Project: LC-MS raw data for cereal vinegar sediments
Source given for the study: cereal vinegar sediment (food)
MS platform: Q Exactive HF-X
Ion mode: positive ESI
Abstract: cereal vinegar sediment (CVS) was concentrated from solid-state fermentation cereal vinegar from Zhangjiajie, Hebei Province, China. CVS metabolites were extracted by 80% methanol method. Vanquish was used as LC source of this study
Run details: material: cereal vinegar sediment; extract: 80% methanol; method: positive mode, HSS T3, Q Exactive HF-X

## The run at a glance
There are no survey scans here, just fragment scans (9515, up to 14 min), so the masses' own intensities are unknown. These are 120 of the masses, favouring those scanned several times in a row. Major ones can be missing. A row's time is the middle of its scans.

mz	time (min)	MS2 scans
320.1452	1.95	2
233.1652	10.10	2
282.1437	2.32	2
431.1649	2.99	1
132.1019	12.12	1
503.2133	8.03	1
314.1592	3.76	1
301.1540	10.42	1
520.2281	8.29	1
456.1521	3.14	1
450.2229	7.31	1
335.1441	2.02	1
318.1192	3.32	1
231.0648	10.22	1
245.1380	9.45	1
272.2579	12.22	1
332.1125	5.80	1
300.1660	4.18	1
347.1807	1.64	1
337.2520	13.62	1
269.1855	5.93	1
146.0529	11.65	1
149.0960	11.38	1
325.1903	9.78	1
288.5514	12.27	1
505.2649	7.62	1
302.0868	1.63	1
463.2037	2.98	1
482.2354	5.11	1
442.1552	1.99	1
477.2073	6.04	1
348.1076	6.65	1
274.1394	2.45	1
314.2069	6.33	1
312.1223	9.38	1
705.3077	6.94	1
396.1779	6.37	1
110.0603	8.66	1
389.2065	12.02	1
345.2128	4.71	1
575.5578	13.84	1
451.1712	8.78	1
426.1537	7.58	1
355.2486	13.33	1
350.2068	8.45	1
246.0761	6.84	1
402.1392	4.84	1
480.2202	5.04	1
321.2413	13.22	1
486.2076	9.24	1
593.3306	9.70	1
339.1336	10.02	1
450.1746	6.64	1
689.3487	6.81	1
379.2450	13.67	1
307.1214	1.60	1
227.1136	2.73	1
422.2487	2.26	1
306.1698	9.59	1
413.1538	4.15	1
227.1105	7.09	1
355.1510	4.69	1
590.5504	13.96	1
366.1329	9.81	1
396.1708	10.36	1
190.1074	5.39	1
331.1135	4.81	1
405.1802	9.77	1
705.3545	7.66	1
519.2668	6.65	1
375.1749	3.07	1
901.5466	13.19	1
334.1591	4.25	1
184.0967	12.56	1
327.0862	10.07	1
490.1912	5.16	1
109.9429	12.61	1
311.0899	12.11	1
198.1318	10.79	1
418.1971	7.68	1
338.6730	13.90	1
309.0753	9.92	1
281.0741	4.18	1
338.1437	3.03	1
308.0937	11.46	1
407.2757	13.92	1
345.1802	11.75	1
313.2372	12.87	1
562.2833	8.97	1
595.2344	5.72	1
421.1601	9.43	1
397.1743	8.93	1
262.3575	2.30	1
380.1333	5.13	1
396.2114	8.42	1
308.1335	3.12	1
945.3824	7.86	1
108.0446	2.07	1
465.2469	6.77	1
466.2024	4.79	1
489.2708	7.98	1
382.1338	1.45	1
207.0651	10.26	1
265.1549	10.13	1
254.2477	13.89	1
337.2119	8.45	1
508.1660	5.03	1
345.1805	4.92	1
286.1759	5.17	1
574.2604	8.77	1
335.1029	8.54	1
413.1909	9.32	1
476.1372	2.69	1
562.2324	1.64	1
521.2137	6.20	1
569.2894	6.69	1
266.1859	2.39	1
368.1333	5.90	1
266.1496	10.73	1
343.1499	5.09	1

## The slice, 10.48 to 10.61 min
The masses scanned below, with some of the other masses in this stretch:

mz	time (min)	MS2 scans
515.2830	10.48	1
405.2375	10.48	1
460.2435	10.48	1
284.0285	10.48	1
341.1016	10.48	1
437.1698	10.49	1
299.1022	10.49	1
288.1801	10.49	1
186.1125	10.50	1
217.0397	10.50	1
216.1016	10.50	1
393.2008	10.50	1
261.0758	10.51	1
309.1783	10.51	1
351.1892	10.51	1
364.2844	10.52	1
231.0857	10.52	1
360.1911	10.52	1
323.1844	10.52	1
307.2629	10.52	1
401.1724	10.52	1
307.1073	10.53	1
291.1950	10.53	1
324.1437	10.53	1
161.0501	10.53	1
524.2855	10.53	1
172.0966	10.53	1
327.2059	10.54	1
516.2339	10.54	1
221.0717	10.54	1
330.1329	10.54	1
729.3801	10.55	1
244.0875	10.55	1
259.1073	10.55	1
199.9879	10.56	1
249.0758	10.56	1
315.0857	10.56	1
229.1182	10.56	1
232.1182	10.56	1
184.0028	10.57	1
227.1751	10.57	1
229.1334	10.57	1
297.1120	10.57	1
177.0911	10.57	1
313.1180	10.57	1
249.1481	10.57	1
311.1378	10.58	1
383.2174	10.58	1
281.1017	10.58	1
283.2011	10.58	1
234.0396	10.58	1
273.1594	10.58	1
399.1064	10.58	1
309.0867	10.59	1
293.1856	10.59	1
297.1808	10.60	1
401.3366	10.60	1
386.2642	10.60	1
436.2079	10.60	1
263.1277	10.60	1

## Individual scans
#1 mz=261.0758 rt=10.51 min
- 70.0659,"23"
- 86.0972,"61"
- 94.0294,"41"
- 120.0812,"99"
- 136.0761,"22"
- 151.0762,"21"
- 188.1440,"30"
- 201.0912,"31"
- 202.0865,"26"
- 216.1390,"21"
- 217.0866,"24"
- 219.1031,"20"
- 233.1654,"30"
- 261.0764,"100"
Mass differences fit CO2 to 217.0866. By mass alone: 151.0762 C9H11O2+, 94.0294 C5H4NO+, 86.0972 C5H12N+, 70.0659 C4H8N+. Possible markers: 86.0972 (leucine or isoleucine immonium), 70.0659 (proline immonium).

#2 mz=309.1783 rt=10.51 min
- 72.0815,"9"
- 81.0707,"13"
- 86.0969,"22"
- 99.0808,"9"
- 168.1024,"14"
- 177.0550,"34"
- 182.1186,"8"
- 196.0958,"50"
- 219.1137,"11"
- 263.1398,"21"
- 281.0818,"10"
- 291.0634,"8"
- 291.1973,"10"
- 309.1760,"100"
By mass alone: 99.0808 C6H11O+, 86.0969 C5H12N+, 81.0707 C6H9+, 72.0815 C4H10N+. Possible markers: 86.0969 (leucine or isoleucine immonium).

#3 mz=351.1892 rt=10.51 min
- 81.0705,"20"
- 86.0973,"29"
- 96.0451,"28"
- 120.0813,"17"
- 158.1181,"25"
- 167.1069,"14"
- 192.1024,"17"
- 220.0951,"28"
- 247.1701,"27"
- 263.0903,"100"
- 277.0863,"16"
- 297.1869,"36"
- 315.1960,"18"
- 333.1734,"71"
Best ion formula, uncertain: C16H28N2NaO5+. Another ion of the same compound would help confirm this. Confidence 0.72.
Fragment ions:
  81.0705 = C6H9+
  86.0973 = C5H12N+
  96.0451 = C5H6NO+
  120.0813 = C8H10N+
  158.1181 = C8H16NO2+
  167.1069 = C10H15O2+
  192.1024 = C11H14NO2+
  220.0951 = C10H15NNaO3+
  263.0903 = C12H16NaO5+ (loss of C4H12N2)

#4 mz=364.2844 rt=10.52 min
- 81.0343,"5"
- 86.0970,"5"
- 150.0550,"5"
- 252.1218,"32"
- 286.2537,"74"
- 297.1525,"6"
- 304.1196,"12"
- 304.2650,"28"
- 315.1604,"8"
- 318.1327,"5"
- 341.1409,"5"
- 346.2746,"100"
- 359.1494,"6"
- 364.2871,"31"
Likely formula C22H37NO3 ([M+H]+, ion C22H38NO3+). Confidence 0.91.
Fragment ions:
  81.0343 = C5H5O+
  86.0970 = C5H12N+
  150.0550 = C8H8NO2+
  286.2537 = C20H32N+ (loss of C2H6O3)
  304.2650 = C20H34NO+ (loss of C2H4O2)
  346.2746 = C22H36NO2+ (loss of H2O)
  364.2871 = precursor

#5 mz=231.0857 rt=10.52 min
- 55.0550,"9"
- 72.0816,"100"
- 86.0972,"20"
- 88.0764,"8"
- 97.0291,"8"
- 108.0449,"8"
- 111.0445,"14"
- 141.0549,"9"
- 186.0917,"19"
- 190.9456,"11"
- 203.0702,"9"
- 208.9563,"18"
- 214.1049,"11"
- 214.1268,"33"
By mass alone: 141.0549 C7H9O3+, 111.0445 C6H7O2+, 108.0449 C6H6NO+, 97.0291 C5H5O2+, 88.0764 C4H10NO+, 72.0816 C4H10N+, 55.0550 C4H7+.

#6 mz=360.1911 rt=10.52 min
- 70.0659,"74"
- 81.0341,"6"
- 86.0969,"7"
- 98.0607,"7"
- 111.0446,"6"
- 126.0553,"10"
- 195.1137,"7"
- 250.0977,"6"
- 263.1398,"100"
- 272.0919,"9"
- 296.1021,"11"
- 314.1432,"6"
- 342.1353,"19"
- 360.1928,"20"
Likely formula C19H25N3O4 ([M+H]+, ion C19H26N3O4+). Confidence 0.96.
Candidates for C19H25N3O4 [M+H]+, with the chance of each:
  46% Pro-Pro-Phe, O=C(O)C(Cc1ccccc1)NC(=O)C1CCCN1C(=O)C1CCCN1
  54% not listed
Fragment ions:
  70.0659 = C4H8N+
  81.0341 = C5H5O+
  86.0969 = C5H12N+
  98.0607 = C5H8NO+
  111.0446 = C6H7O2+
  126.0553 = C6H8NO2+
  195.1137 = C10H15N2O2+
  263.1398 = C14H19N2O3+ (loss of C5H7NO)
  272.0919 = C15H14NO4+ (loss of C4H12N2)
  360.1928 = precursor

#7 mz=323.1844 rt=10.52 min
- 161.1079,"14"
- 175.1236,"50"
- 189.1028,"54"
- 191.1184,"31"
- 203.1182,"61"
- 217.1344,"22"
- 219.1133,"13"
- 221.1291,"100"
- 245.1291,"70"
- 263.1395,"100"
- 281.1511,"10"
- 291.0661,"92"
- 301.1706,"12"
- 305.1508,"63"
By mass alone: 161.1079 C10H13N2+.

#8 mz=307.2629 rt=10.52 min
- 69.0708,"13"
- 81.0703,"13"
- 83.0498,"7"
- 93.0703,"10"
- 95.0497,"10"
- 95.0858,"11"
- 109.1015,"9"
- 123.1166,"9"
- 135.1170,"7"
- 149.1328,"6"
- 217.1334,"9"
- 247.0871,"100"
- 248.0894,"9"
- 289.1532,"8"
Likely formula C20H34O2 ([M+H]+, ion C20H35O2+).

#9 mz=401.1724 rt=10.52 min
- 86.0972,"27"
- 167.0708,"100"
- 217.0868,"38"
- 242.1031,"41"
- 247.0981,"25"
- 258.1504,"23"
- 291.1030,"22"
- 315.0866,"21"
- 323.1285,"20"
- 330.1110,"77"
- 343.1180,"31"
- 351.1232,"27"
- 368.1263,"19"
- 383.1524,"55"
By mass alone: 86.0972 C5H12N+. Possible markers: 86.0972 (leucine or isoleucine immonium).

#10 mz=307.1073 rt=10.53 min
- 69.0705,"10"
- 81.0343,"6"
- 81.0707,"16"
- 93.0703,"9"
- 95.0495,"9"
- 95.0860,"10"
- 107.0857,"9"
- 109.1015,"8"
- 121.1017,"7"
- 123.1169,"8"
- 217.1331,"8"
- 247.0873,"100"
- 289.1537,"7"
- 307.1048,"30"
Best ion formula, uncertain: C18H15N2O3+. This spectrum alone may not be enough to confirm it. Confidence 0.58.
Fragment ions:
  81.0343 = C5H5O+
  81.0707 = C6H9+
  93.0703 = C7H9+
  95.0495 = C6H7O+
  247.0873 = C16H11N2O+ (loss of C2H4O2)

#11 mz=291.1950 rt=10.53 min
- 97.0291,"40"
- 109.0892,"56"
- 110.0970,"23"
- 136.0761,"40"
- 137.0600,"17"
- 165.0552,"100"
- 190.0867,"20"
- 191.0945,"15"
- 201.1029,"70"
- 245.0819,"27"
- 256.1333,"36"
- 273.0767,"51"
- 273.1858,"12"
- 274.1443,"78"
Best ion formula, uncertain: C18H27O3+. A better scan would help confirm this. Much of the strong signal is not assigned to this ion.

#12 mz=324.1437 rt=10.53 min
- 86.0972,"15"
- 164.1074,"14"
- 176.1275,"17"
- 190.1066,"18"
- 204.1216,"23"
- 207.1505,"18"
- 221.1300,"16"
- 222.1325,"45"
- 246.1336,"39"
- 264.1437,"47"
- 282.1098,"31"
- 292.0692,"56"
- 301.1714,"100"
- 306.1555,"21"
By mass alone: 164.1074 C10H14NO+, 86.0972 C5H12N+.

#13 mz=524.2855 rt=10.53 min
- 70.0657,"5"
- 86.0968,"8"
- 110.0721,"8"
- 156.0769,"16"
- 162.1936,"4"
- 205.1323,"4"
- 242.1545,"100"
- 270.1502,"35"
By mass alone: 156.0769 C6H10N3O2+, 110.0721 C5H8N3+, 86.0968 C5H12N+.

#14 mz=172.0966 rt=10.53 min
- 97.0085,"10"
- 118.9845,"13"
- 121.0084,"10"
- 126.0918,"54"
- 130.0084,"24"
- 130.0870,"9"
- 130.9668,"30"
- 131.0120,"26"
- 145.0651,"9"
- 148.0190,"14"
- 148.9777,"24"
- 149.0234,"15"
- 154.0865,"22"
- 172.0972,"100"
Likely formula C8H13NO3 ([M+H]+, ion C8H14NO3+).

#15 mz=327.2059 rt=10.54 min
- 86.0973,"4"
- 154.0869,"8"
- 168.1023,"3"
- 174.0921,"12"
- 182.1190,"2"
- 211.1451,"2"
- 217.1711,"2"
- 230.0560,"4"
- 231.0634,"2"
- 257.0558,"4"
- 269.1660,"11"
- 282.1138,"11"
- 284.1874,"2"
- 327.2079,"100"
Likely metal adduct ion. Confidence 0.54.

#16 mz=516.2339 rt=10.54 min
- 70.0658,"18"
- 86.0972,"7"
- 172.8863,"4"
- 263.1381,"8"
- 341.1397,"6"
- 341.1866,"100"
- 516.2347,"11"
Candidate ion formulas, none certain: C26H34N3O8+ 0.39. By mass alone: 86.0972 C5H12N+, 70.0658 C4H8N+. Possible markers: 70.0658 (proline immonium).

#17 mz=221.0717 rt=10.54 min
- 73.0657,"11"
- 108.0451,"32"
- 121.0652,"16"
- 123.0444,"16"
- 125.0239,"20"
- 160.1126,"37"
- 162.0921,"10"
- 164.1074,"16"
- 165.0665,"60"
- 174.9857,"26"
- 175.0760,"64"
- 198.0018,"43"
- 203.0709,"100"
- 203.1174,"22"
By mass alone: 121.0652 C8H9O+.

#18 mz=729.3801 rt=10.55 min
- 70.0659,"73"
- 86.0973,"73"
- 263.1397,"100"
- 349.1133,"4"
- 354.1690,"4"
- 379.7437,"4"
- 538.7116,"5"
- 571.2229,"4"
Candidate ion formulas, none certain: C35H57N2O14+ 0.17. By mass alone: 86.0973 C5H12N+, 70.0659 C4H8N+. Possible markers: 86.0973 (leucine or isoleucine immonium), 70.0659 (proline immonium).

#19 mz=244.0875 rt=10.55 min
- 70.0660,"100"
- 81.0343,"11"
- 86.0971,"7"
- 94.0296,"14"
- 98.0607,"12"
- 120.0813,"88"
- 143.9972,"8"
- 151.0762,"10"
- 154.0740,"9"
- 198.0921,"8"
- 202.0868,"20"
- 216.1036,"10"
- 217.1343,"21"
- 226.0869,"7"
By mass alone: 151.0762 C9H11O2+, 94.0296 C5H4NO+, 86.0971 C5H12N+, 81.0343 C5H5O+, 70.0660 C4H8N+. Possible markers: 70.0660 (proline immonium).

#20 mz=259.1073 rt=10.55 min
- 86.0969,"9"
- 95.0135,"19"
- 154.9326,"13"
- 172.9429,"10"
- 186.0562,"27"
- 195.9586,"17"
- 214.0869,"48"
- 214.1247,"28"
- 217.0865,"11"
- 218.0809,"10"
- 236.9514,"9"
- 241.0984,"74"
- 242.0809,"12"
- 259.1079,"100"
The ion is C14H15N2O3+. Confidence 0.99.
Fragment ions:
  95.0135 = C5H3O2+
  186.0562 = C11H8NO2+ (loss of C3H7NO)
  214.0869 = C13H12NO2+ (loss of CH3NO)
  217.0865 = C13H13O3+ (loss of CH2N2)
  241.0984 = C14H13N2O2+ (loss of H2O)
  259.1079 = precursor

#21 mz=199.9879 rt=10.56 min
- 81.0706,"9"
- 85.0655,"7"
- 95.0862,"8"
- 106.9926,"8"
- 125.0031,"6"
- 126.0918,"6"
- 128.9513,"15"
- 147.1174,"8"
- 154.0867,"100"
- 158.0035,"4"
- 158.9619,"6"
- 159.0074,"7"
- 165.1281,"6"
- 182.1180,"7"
Unknown.

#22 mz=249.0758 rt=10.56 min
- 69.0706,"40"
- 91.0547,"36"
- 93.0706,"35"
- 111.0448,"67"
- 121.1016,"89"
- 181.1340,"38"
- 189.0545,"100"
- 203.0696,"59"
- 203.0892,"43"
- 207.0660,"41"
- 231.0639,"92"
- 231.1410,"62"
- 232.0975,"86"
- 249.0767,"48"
The ion is C13H13O5+.

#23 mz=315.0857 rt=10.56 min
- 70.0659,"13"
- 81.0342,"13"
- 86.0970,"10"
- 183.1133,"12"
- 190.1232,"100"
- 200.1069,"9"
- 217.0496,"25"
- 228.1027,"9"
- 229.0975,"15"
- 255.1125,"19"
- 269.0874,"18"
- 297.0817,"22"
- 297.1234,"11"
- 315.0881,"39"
By mass alone: 86.0970 C5H12N+, 81.0342 C5H5O+, 70.0659 C4H8N+.

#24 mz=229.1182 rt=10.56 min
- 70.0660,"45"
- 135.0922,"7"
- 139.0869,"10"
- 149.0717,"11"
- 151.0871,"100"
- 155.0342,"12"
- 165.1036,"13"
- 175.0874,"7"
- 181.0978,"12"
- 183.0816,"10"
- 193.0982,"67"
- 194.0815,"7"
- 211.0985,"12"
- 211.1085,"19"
Likely formula C10H16N2O4 ([M+H]+, ion C10H17N2O4+). Confidence 0.96. Likely class: Diazines.
Fragment ions:
  70.0660 = C4H8N+
  135.0922 = C8H11N2+ (loss of C2H6O4)
  139.0869 = C7H11N2O+ (loss of C3H6O3)
  149.0717 = C8H9N2O+
  151.0871 = C8H11N2O+ (loss of C2H6O3)
  155.0342 = C7H7O4+ (loss of C3H10N2)
  165.1036 = C9H13N2O+ (loss of CH2O2 + H2O)
  175.0874 = C10H11N2O+ (loss of 3 H2O)
  181.0978 = C9H13N2O2+ (loss of CH4O2)
  193.0982 = C10H13N2O2+ (loss of 2 H2O)
  194.0815 = C10H12NO3+ (loss of H2O + NH3)
  211.1085 = C10H15N2O3+ (loss of H2O)

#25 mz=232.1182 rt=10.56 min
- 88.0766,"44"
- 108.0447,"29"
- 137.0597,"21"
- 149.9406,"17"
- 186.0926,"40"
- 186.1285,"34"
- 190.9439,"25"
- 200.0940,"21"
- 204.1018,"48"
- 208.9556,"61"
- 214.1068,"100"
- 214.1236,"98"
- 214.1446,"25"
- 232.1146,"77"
Best ion formula, uncertain: C10H18NO5+. This spectrum alone may not be enough to confirm it.

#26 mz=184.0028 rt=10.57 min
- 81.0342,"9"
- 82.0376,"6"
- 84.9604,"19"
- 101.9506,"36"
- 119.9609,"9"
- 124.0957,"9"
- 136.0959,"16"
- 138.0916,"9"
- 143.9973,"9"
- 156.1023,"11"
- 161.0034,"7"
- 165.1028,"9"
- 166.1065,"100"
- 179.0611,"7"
No confident match or formula.

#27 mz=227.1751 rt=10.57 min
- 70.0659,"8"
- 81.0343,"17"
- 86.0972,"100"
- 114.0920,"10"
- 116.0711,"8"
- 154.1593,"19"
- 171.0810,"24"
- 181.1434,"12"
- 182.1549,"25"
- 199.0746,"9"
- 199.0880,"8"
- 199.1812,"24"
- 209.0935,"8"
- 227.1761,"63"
Likely formula C12H22N2O2 ([M+H]+, ion C12H23N2O2+). Confidence 0.93. Likely class: Carboxylic acids and derivatives.
Fragment ions:
  70.0659 = C4H8N+
  81.0343 = C5H5O+
  86.0972 = C5H12N+
  114.0920 = C6H12NO+
  116.0711 = C5H10NO2+
  154.1593 = C10H20N+ (loss of C2H3NO2)
  182.1549 = C11H20NO+ (loss of CH3NO)
  199.1812 = C11H23N2O+ (loss of CO)
  227.1761 = precursor

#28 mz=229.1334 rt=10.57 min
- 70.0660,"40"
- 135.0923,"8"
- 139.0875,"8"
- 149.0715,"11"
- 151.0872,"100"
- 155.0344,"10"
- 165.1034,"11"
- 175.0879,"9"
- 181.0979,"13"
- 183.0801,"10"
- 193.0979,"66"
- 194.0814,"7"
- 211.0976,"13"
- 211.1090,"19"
Mass differences fit C6H6 to 151.0872. By mass alone: 165.1034 C9H13N2O+, 151.0872 C8H11N2O+, 139.0875 C7H11N2O+, 135.0923 C8H11N2+, 70.0660 C4H8N+. Possible markers: 70.0660 (proline immonium).

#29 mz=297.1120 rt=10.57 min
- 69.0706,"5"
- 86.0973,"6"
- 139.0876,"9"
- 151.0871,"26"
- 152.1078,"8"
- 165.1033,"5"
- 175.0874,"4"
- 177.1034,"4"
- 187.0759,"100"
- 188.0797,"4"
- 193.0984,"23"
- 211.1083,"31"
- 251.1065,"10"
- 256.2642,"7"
Best ion formula, uncertain: C18H17O4+. Confidence 0.72.
Fragment ions:
  69.0706 = C5H9+
  187.0759 = C12H11O2+

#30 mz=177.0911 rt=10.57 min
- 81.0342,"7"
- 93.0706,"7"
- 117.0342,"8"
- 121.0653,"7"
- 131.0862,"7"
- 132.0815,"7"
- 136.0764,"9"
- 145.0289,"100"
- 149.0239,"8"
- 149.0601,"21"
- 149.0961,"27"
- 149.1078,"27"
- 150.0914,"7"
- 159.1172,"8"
Best ion formula, uncertain: C11H13O2+.

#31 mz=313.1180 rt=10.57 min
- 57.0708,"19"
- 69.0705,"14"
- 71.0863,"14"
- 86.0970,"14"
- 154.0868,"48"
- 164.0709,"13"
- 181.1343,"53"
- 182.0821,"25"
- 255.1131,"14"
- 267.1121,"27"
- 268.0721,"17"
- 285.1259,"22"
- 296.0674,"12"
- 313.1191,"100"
The ion is C17H17N2O4+. Another ion of the same compound would help confirm this. Confidence 0.94.
Fragment ions:
  57.0708 = C4H9+
  69.0705 = C5H9+
  71.0863 = C5H11+
  154.0868 = C8H12NO2+
  164.0709 = C9H10NO2+
  182.0821 = C9H12NO3+
  255.1131 = C15H15N2O2+ (loss of C2H2O2)
  313.1191 = precursor

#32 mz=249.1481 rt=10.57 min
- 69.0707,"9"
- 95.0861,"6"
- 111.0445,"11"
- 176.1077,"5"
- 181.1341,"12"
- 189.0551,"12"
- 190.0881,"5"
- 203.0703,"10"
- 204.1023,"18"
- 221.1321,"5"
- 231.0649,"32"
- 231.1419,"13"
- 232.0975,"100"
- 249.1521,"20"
Best ion formula, uncertain: C15H21O3+. This spectrum alone may not be enough to confirm it. Much of the strong signal is not assigned to this ion.

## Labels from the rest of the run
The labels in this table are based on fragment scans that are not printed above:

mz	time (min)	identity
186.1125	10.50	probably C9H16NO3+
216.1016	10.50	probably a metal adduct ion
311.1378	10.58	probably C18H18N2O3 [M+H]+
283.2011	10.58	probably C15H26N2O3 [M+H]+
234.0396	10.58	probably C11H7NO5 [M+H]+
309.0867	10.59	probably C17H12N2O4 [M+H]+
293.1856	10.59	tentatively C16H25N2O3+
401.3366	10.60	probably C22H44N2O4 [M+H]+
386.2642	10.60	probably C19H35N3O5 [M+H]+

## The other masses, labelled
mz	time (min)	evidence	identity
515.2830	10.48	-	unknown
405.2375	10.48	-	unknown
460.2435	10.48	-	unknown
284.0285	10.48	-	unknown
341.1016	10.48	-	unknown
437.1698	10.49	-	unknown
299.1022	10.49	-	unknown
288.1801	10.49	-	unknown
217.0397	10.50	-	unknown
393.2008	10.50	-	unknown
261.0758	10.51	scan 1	unknown
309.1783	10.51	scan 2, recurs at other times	unknown (perhaps background, or a peak's tail)
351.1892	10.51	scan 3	tentatively C16H28N2NaO5+
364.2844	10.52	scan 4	probably C22H37NO3 [M+H]+
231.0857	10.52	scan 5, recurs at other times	unknown (perhaps background, or a peak's tail)
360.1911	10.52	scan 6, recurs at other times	probably C19H25N3O4 [M+H]+ (perhaps background, or a peak's tail)
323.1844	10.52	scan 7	unknown
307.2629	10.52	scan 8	probably C20H34O2 [M+H]+
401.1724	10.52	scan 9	unknown
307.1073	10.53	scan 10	tentatively C18H15N2O3+
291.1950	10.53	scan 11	tentatively C18H27O3+ (the spectrum may be mixed)
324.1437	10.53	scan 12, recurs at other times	unknown (perhaps background, or a peak's tail)
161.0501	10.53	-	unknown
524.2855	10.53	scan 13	unknown
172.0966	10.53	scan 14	probably C8H13NO3 [M+H]+
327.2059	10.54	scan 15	probably a metal adduct ion
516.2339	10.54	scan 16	unknown
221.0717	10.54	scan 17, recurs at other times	unknown (perhaps background, or a peak's tail)
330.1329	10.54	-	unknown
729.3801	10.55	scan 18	unknown
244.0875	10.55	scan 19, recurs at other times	unknown (perhaps background, or a peak's tail)
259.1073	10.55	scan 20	C14H15N2O3+
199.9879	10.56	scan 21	unknown
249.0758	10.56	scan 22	probably C13H13O5+
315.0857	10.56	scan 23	unknown
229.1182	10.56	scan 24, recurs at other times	probably C10H16N2O4 [M+H]+ (perhaps background, or a peak's tail)
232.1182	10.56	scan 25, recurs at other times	tentatively C10H18NO5+ (perhaps background, or a peak's tail)
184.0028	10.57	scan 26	unknown
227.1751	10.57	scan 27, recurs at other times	probably C12H22N2O2 [M+H]+ (perhaps background, or a peak's tail)
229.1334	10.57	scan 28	unknown
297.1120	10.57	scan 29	tentatively C18H17O4+
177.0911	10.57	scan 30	tentatively C11H13O2+
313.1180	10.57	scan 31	probably C17H17N2O4+
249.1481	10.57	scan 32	tentatively C15H21O3+ (the spectrum may be mixed)
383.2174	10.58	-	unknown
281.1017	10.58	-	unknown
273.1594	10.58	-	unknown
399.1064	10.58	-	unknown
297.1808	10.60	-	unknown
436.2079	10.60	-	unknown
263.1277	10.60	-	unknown